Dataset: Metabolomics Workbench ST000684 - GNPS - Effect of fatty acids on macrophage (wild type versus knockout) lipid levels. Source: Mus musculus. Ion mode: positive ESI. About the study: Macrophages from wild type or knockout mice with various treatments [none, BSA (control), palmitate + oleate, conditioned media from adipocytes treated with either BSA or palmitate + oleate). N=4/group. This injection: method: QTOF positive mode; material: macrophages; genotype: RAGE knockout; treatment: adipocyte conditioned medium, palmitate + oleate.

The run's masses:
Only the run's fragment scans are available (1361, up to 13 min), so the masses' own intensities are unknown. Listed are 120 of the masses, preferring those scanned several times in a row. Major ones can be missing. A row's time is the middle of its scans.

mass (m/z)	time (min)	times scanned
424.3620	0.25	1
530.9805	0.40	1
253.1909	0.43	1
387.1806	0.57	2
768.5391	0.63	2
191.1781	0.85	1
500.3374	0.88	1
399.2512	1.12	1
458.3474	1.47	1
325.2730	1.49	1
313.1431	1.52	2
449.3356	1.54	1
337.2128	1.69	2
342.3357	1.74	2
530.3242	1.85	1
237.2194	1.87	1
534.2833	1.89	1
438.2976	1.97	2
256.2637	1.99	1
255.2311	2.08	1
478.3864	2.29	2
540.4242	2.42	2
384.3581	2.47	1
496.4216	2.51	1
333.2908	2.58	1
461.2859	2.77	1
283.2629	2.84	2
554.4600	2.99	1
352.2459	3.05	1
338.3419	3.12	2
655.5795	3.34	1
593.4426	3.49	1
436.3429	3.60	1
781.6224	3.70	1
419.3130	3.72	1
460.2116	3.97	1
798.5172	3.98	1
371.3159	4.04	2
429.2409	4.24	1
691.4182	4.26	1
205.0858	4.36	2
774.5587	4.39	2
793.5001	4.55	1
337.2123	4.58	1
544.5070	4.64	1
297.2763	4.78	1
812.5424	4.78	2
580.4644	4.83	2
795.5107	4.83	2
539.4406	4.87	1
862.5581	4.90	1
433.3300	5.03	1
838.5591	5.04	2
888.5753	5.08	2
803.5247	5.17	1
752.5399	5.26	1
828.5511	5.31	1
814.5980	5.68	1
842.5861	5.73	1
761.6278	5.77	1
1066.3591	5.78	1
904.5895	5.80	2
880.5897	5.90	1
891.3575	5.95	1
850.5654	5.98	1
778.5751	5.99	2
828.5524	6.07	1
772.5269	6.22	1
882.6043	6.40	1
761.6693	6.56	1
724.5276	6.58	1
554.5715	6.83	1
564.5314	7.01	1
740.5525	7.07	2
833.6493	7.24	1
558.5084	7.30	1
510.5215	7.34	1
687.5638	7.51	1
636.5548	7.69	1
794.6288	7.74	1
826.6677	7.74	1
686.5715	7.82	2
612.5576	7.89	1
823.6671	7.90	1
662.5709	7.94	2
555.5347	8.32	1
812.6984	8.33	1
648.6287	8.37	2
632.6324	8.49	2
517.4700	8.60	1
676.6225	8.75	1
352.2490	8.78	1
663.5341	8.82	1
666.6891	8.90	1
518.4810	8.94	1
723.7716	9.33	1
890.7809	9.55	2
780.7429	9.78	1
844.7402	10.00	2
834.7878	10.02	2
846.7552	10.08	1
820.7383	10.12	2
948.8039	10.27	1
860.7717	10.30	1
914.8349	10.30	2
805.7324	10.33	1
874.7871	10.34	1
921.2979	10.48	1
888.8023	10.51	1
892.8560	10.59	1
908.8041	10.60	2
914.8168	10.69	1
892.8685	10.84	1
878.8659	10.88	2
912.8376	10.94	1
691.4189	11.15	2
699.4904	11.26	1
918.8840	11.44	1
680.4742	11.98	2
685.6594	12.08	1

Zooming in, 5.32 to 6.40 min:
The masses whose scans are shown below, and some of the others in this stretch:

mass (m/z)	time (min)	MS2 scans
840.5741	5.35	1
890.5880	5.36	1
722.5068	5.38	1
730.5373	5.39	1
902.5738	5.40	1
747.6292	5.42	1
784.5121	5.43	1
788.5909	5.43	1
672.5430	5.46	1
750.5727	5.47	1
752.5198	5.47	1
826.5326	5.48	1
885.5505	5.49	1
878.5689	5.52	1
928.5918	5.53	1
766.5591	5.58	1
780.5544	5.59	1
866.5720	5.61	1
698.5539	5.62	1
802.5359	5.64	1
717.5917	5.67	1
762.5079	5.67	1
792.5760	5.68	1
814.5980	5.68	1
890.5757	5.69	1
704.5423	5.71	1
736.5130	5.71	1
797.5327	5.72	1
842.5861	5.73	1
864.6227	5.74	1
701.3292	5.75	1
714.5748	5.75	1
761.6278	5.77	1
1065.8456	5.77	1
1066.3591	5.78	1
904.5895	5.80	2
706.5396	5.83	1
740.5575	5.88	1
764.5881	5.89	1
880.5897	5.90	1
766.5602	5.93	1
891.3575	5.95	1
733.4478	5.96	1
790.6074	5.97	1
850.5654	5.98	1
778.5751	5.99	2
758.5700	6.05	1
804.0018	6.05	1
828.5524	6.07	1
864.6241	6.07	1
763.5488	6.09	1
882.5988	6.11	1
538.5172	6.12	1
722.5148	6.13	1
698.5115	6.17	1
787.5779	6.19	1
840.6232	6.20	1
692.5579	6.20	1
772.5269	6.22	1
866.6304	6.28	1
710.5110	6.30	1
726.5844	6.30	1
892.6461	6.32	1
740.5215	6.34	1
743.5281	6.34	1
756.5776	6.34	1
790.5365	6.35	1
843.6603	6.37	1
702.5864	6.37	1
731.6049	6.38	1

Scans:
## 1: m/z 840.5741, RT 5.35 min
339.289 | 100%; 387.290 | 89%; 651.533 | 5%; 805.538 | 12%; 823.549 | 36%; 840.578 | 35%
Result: C46H83NO10P+; most likely C46H79O10P as [M+NH4]+. No structure assigned. Class: Glycerophospholipids.
Peak assignments:
- 840.578: C46H83NO10P+ precursor
- 823.549: C46H80O10P+ (NH3 lost)
- 805.538: C46H78O9P+ (H2O + NH3 lost)
- 387.290: C25H39O3+
- 339.289: C21H39O3+

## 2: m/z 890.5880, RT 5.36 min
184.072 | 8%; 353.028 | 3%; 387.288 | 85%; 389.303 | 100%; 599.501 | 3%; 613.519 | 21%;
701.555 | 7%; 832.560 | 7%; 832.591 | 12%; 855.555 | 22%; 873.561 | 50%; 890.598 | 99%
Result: C50H85NO10P+; most likely C50H81O10P as [M+NH4]+. No structure assigned.
Peak assignments:
- 890.598: C50H85NO10P+ precursor
- 873.561: C50H82O10P+ (NH3 lost)
- 855.555: C50H80O9P+ (H2O + NH3 lost)
- 613.519: C40H69O4+
- 389.303: C25H41O3+
- 387.288: C25H39O3+

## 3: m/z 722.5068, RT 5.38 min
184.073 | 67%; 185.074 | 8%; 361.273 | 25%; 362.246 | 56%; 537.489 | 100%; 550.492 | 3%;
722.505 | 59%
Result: Tentative composition C41H73NO7P+.
Peak assignments:
- 722.505: C41H73NO7P+ precursor
- 537.489: C34H65O4+
- 361.273: C23H37O3+
- 184.073: C5H15NO4P+

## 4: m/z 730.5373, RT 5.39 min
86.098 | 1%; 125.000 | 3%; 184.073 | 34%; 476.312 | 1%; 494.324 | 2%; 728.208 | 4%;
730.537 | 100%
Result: phosphatidylcholine; PC 32:2; C40H76NO8P; [M+H]+.
Peak assignments:
- 730.537: C40H77NO8P+ precursor
- 494.324: C24H49NO7P+
- 476.312: C24H47NO6P+
- 184.073: C5H15NO4P+
- 125.000: C2H6O4P+

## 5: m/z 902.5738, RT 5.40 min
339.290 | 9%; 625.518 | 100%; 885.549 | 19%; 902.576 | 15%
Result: C47H85NO13P+; most likely C47H81O13P as [M+NH4]+. No structure assigned.
Peak assignments:
- 902.576: C47H85NO13P+ precursor
- 885.549: C47H82O13P+ (NH3 lost)
- 339.290: C21H39O3+

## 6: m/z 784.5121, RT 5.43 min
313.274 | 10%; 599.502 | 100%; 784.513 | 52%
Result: Ion formula C42H75NO10P+; adduct and structure open.
Peak assignments:
- 784.513: C42H75NO10P+ precursor
- 599.502: C39H67O4+
- 313.274: C19H37O3+

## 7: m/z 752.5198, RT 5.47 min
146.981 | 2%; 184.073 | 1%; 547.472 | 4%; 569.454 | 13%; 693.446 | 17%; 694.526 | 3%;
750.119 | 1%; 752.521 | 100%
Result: Comes out with scan 4, and the two masses fit one molecule, C40H76NO8P, as [M+H]+ there and [M+Na]+ here. That would make the ion C40H76NNaO8P+.
Peak assignments:
- 752.521: C40H76NNaO8P+ precursor
- 693.446: C37H67NaO8P+ (C3H9N lost)
- 146.981: C2H5NaO4P+

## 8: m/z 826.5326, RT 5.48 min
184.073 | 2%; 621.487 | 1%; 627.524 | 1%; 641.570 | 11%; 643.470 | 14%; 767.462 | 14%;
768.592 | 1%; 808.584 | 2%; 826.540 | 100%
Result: C46H78NNaO8P+; most likely C46H78NO8P as [M+Na]+. No structure assigned.
Peak assignments:
- 826.540: C46H78NNaO8P+ precursor
- 767.462: C43H69NaO8P+ (C3H9N lost)

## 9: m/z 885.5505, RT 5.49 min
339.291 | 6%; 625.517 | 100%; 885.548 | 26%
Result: C47H82O13P+; most likely C47H81O13P as [M+H]+. No structure assigned.
Peak assignments:
- 885.548: C47H82O13P+ precursor
- 339.291: C21H39O3+

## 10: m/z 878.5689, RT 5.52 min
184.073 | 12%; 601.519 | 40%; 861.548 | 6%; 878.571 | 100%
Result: Ion formula C45H85NO13P+; adduct and structure open.
Peak assignments:
- 878.571: C45H85NO13P+ precursor
- 861.548: C45H82O13P+ (NH3 lost)
- 601.519: C39H69O4+
- 184.073: C5H15NO4P+

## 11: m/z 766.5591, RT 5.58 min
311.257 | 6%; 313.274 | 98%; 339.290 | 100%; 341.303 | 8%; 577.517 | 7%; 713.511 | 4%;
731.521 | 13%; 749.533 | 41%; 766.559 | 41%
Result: C40H81NO10P+; most likely C40H77O10P as [M+NH4]+. No structure assigned.
Peak assignments:
- 766.559: C40H81NO10P+ precursor
- 749.533: C40H78O10P+ (NH3 lost)
- 731.521: C40H76O9P+ (H2O + NH3 lost)
- 577.517: C37H69O4+
- 341.303: C21H41O3+
- 339.290: C21H39O3+
- 313.274: C19H37O3+
- 311.257: C19H35O3+

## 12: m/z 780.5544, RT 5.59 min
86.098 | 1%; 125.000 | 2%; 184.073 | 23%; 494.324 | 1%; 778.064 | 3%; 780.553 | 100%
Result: Fragments are those of a phosphatidylcholine. Mass fits PC 36:5, C44H78NO8P, as [M+H]+.
Peak assignments:
- 780.553: C44H79NO8P+ precursor
- 494.324: C24H49NO7P+
- 184.073: C5H15NO4P+
- 125.000: C2H6O4P+

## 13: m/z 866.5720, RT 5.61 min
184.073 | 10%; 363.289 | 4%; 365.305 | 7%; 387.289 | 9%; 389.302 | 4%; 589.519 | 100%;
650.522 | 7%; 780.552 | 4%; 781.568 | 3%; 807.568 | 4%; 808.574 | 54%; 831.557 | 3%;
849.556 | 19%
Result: Ion formula C44H85NO13P+; adduct and structure open.
Peak assignments:
- 650.522: C35H72NO9+
- 589.519: C38H69O4+
- 387.289: C25H39O3+
- 365.305: C23H41O3+
- 363.289: C23H39O3+
- 184.073: C5H15NO4P+

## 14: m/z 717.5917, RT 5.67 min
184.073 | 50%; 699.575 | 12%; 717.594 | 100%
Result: SM 35:1;O2, C40H81N2O6P, [M+H]+; sphingomyelin by its class-specific fragments.
Peak assignments:
- 717.594: C40H82N2O6P+ precursor
- 699.575: C40H80N2O5P+ (H2O lost)
- 184.073: C5H15NO4P+

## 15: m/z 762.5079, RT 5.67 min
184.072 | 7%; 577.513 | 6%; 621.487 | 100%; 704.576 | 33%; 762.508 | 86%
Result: Ion formula C43H73NO8P+; adduct and structure open. Class: Glycerophospholipids.
Peak assignments:
- 762.508: C43H73NO8P+ precursor
- 621.487: C41H65O4+
- 184.072: C5H15NO4P+

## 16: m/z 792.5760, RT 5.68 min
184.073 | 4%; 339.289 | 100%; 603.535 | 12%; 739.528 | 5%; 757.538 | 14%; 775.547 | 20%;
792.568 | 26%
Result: C42H83NO10P+; most likely C42H79O10P as [M+NH4]+. No structure assigned.
Peak assignments:
- 792.568: C42H83NO10P+ precursor
- 775.547: C42H80O10P+ (NH3 lost)
- 757.538: C42H78O9P+ (H2O + NH3 lost)
- 739.528: C42H76O8P+ (2 H2O + NH3 lost)
- 603.535: C39H71O4+
- 339.289: C21H39O3+

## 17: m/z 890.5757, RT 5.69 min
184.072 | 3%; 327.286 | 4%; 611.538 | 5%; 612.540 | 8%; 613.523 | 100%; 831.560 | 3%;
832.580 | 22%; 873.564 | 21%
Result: Ion formula C46H85NO13P+; adduct and structure open.
Peak assignments:
- 613.523: C43H67NO+•
- 611.538: C41H71O3+

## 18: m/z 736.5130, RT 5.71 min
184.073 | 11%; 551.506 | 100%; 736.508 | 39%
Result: phosphatidylserine; PS 32:0; C38H74NO10P; [M+H]+.
Peak assignments:
- 736.508: C38H75NO10P+ precursor
- 551.506: C35H67O4+

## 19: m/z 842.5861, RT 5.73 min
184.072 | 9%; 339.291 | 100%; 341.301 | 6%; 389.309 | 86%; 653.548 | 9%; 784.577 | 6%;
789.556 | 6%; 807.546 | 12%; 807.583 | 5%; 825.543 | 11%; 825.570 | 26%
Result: Ion formula C46H85NO10P+; adduct and structure open.
Peak assignments:
- 389.309: C28H39N+•
- 339.291: C21H39O3+
- 184.072: C5H15NO4P+

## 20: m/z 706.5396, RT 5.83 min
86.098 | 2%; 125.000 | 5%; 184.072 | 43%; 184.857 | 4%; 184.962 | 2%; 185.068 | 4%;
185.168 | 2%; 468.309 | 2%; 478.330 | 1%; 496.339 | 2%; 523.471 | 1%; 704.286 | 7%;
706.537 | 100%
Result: Fragments are those of a phosphatidylcholine. Mass fits PC 30:0, C38H76NO8P, as [M+H]+.
Peak assignments:
- 706.537: C38H77NO8P+ precursor
- 496.339: C24H51NO7P+
- 468.309: C22H47NO7P+
- 184.072: C5H15NO4P+
- 125.000: C2H6O4P+

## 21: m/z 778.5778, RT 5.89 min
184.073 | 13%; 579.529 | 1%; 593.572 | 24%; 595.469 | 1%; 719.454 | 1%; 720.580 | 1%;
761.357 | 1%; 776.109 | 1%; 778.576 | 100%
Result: The ion is best explained as C45H81NO7P+.
Peak assignments:
- 778.576: C45H81NO7P+ precursor
- 184.073: C5H15NO4P+

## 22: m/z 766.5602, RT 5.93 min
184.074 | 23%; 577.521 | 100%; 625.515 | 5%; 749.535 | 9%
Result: Ion formula C40H81NO10P+; adduct and structure open. Class: Glycerophospholipids.
Peak assignments:
- 749.535: C40H78O10P+ (NH3 lost)
- 625.515: C34H74O7P+
- 577.521: C37H69O4+
- 184.074: C5H15NO4P+

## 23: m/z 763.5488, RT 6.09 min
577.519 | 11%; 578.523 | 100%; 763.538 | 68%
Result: Tentative composition C40H78N2O9P+. The selected precursor is its M+2 isotope peak.

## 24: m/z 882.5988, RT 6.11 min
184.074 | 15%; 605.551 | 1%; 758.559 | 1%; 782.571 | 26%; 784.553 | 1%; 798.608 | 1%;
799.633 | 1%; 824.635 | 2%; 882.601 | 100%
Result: PC 44:10, C52H84NO8P, [M+H]+; phosphatidylcholine by its class-specific fragments.
Peak assignments:
- 882.601: C52H85NO8P+ precursor
- 605.551: C39H73O4+
- 184.074: C5H15NO4P+

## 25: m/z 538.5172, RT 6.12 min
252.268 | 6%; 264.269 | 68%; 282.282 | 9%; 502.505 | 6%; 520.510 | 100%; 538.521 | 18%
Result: Ion formula C34H68NO3+; adduct and structure open.
Peak assignments:
- 538.521: C34H68NO3+ precursor
- 520.510: C34H66NO2+ (H2O lost)
- 264.269: C18H34N+
- 252.268: C17H34N+

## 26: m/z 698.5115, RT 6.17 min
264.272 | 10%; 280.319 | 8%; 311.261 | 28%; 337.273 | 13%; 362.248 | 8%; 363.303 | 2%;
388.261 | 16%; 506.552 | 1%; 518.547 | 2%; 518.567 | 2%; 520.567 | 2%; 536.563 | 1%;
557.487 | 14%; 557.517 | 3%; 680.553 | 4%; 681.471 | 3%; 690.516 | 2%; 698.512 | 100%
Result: C39H73NO7P+; most likely C39H72NO7P as [M+H]+. No structure assigned.
Peak assignments:
- 698.512: C39H73NO7P+ precursor
- 557.517: C37H67NO2+•
- 518.567: C36H72N+
- 388.261: C20H39NO4P+
- 362.248: C25H32NO+
- 337.273: C21H37O3+
- 311.261: C22H33N+•

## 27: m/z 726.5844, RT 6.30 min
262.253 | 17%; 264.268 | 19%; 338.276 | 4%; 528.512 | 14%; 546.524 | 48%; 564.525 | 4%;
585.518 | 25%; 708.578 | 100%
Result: Probably HexCer 36:2;O2, C42H79NO8, as [M+H]+.
Peak assignments:
- 708.578: C42H78NO7+ (H2O lost)
- 546.524: C36H68NO2+
- 528.512: C36H66NO+
- 264.268: C18H34N+
- 262.253: C18H32N+

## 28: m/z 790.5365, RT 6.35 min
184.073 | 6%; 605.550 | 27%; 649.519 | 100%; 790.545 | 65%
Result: The ion is best explained as C45H77NO8P+.
Peak assignments:
- 790.545: C45H77NO8P+ precursor
- 649.519: C43H69O4+
- 605.550: C39H73O4+
- 184.073: C5H15NO4P+

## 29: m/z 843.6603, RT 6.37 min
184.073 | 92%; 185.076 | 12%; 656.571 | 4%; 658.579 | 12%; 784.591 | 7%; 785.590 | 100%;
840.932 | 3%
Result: Tentative composition C47H92N2O8P+.
Peak assignments:
- 785.590: C44H84NO8P+•
- 184.073: C5H15NO4P+

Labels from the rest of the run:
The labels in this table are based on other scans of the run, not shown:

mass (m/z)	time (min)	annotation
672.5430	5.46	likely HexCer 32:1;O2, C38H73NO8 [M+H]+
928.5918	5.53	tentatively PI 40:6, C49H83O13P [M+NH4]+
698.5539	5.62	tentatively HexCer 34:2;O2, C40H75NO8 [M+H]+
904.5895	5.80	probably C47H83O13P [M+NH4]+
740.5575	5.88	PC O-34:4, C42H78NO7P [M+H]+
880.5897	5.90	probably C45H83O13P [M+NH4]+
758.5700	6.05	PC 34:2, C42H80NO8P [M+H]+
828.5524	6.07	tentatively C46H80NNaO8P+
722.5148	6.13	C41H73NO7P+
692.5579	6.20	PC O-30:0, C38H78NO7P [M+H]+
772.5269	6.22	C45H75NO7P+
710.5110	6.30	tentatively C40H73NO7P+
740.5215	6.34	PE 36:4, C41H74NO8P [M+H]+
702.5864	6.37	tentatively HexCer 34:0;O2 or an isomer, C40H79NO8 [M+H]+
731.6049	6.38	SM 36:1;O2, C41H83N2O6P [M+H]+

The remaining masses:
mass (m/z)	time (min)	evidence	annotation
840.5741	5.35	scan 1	probably C46H79O10P [M+NH4]+
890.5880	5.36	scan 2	probably C50H81O10P [M+NH4]+
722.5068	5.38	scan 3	tentatively C41H73NO7P+
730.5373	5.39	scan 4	PC 32:2, C40H76NO8P [M+H]+
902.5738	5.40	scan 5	probably C47H81O13P [M+NH4]+
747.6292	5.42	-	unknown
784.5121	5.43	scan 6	C42H75NO10P+
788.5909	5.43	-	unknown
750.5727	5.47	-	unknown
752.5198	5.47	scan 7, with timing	probably [M+Na]+ of the molecule that gives 730.5373 (PC 32:2)
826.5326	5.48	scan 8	probably C46H78NO8P [M+Na]+
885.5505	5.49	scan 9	probably C47H81O13P [M+H]+
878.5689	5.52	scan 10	C45H85NO13P+
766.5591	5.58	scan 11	probably C40H77O10P [M+NH4]+
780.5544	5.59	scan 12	PC 36:5, C44H78NO8P [M+H]+
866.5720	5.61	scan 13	C44H85NO13P+
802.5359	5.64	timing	probably [M+Na]+ of the molecule that gives 780.5544 (PC 36:5)
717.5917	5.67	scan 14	SM 35:1;O2, C40H81N2O6P [M+H]+
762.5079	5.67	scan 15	C43H73NO8P+
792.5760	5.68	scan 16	probably C42H79O10P [M+NH4]+
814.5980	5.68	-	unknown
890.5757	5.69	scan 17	C46H85NO13P+
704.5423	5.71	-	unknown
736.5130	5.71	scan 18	PS 32:0, C38H74NO10P [M+H]+
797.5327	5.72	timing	probably [M+Na]+ of the molecule that gives 792.5760 (C42H79O10P)
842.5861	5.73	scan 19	C46H85NO10P+
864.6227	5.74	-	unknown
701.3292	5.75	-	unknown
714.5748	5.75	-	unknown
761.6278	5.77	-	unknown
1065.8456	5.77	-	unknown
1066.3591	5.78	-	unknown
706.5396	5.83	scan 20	PC 30:0, C38H76NO8P [M+H]+
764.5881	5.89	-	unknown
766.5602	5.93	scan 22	C40H81NO10P+
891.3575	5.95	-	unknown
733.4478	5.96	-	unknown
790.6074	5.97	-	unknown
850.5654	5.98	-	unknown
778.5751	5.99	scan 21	C45H81NO7P+
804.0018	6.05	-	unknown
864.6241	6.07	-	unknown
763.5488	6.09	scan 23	perhaps an isotope peak of C40H78N2O9P+
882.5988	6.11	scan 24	PC 44:10, C52H84NO8P [M+H]+
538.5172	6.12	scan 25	C34H68NO3+
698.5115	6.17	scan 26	probably C39H72NO7P [M+H]+
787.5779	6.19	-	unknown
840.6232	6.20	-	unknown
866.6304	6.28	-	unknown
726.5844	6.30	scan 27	likely HexCer 36:2;O2, C42H79NO8 [M+H]+
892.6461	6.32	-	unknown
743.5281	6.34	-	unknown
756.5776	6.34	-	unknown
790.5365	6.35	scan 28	C45H77NO8P+
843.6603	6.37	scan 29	tentatively C47H92N2O8P+

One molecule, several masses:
- At 5.39 min, 2 masses probably come from one molecule, PC 32:2 (C40H76NO8P): 730.5373 [M+H]+ and 752.5198 [M+Na]+.
- At 5.59 min, 2 masses probably come from one molecule, PC 36:5 (C44H78NO8P): 780.5544 [M+H]+ and 802.5359 [M+Na]+.
- At 5.68 min, 2 masses probably come from one molecule, C42H79O10P: 792.5760 [M+NH4]+ and 797.5327 [M+Na]+.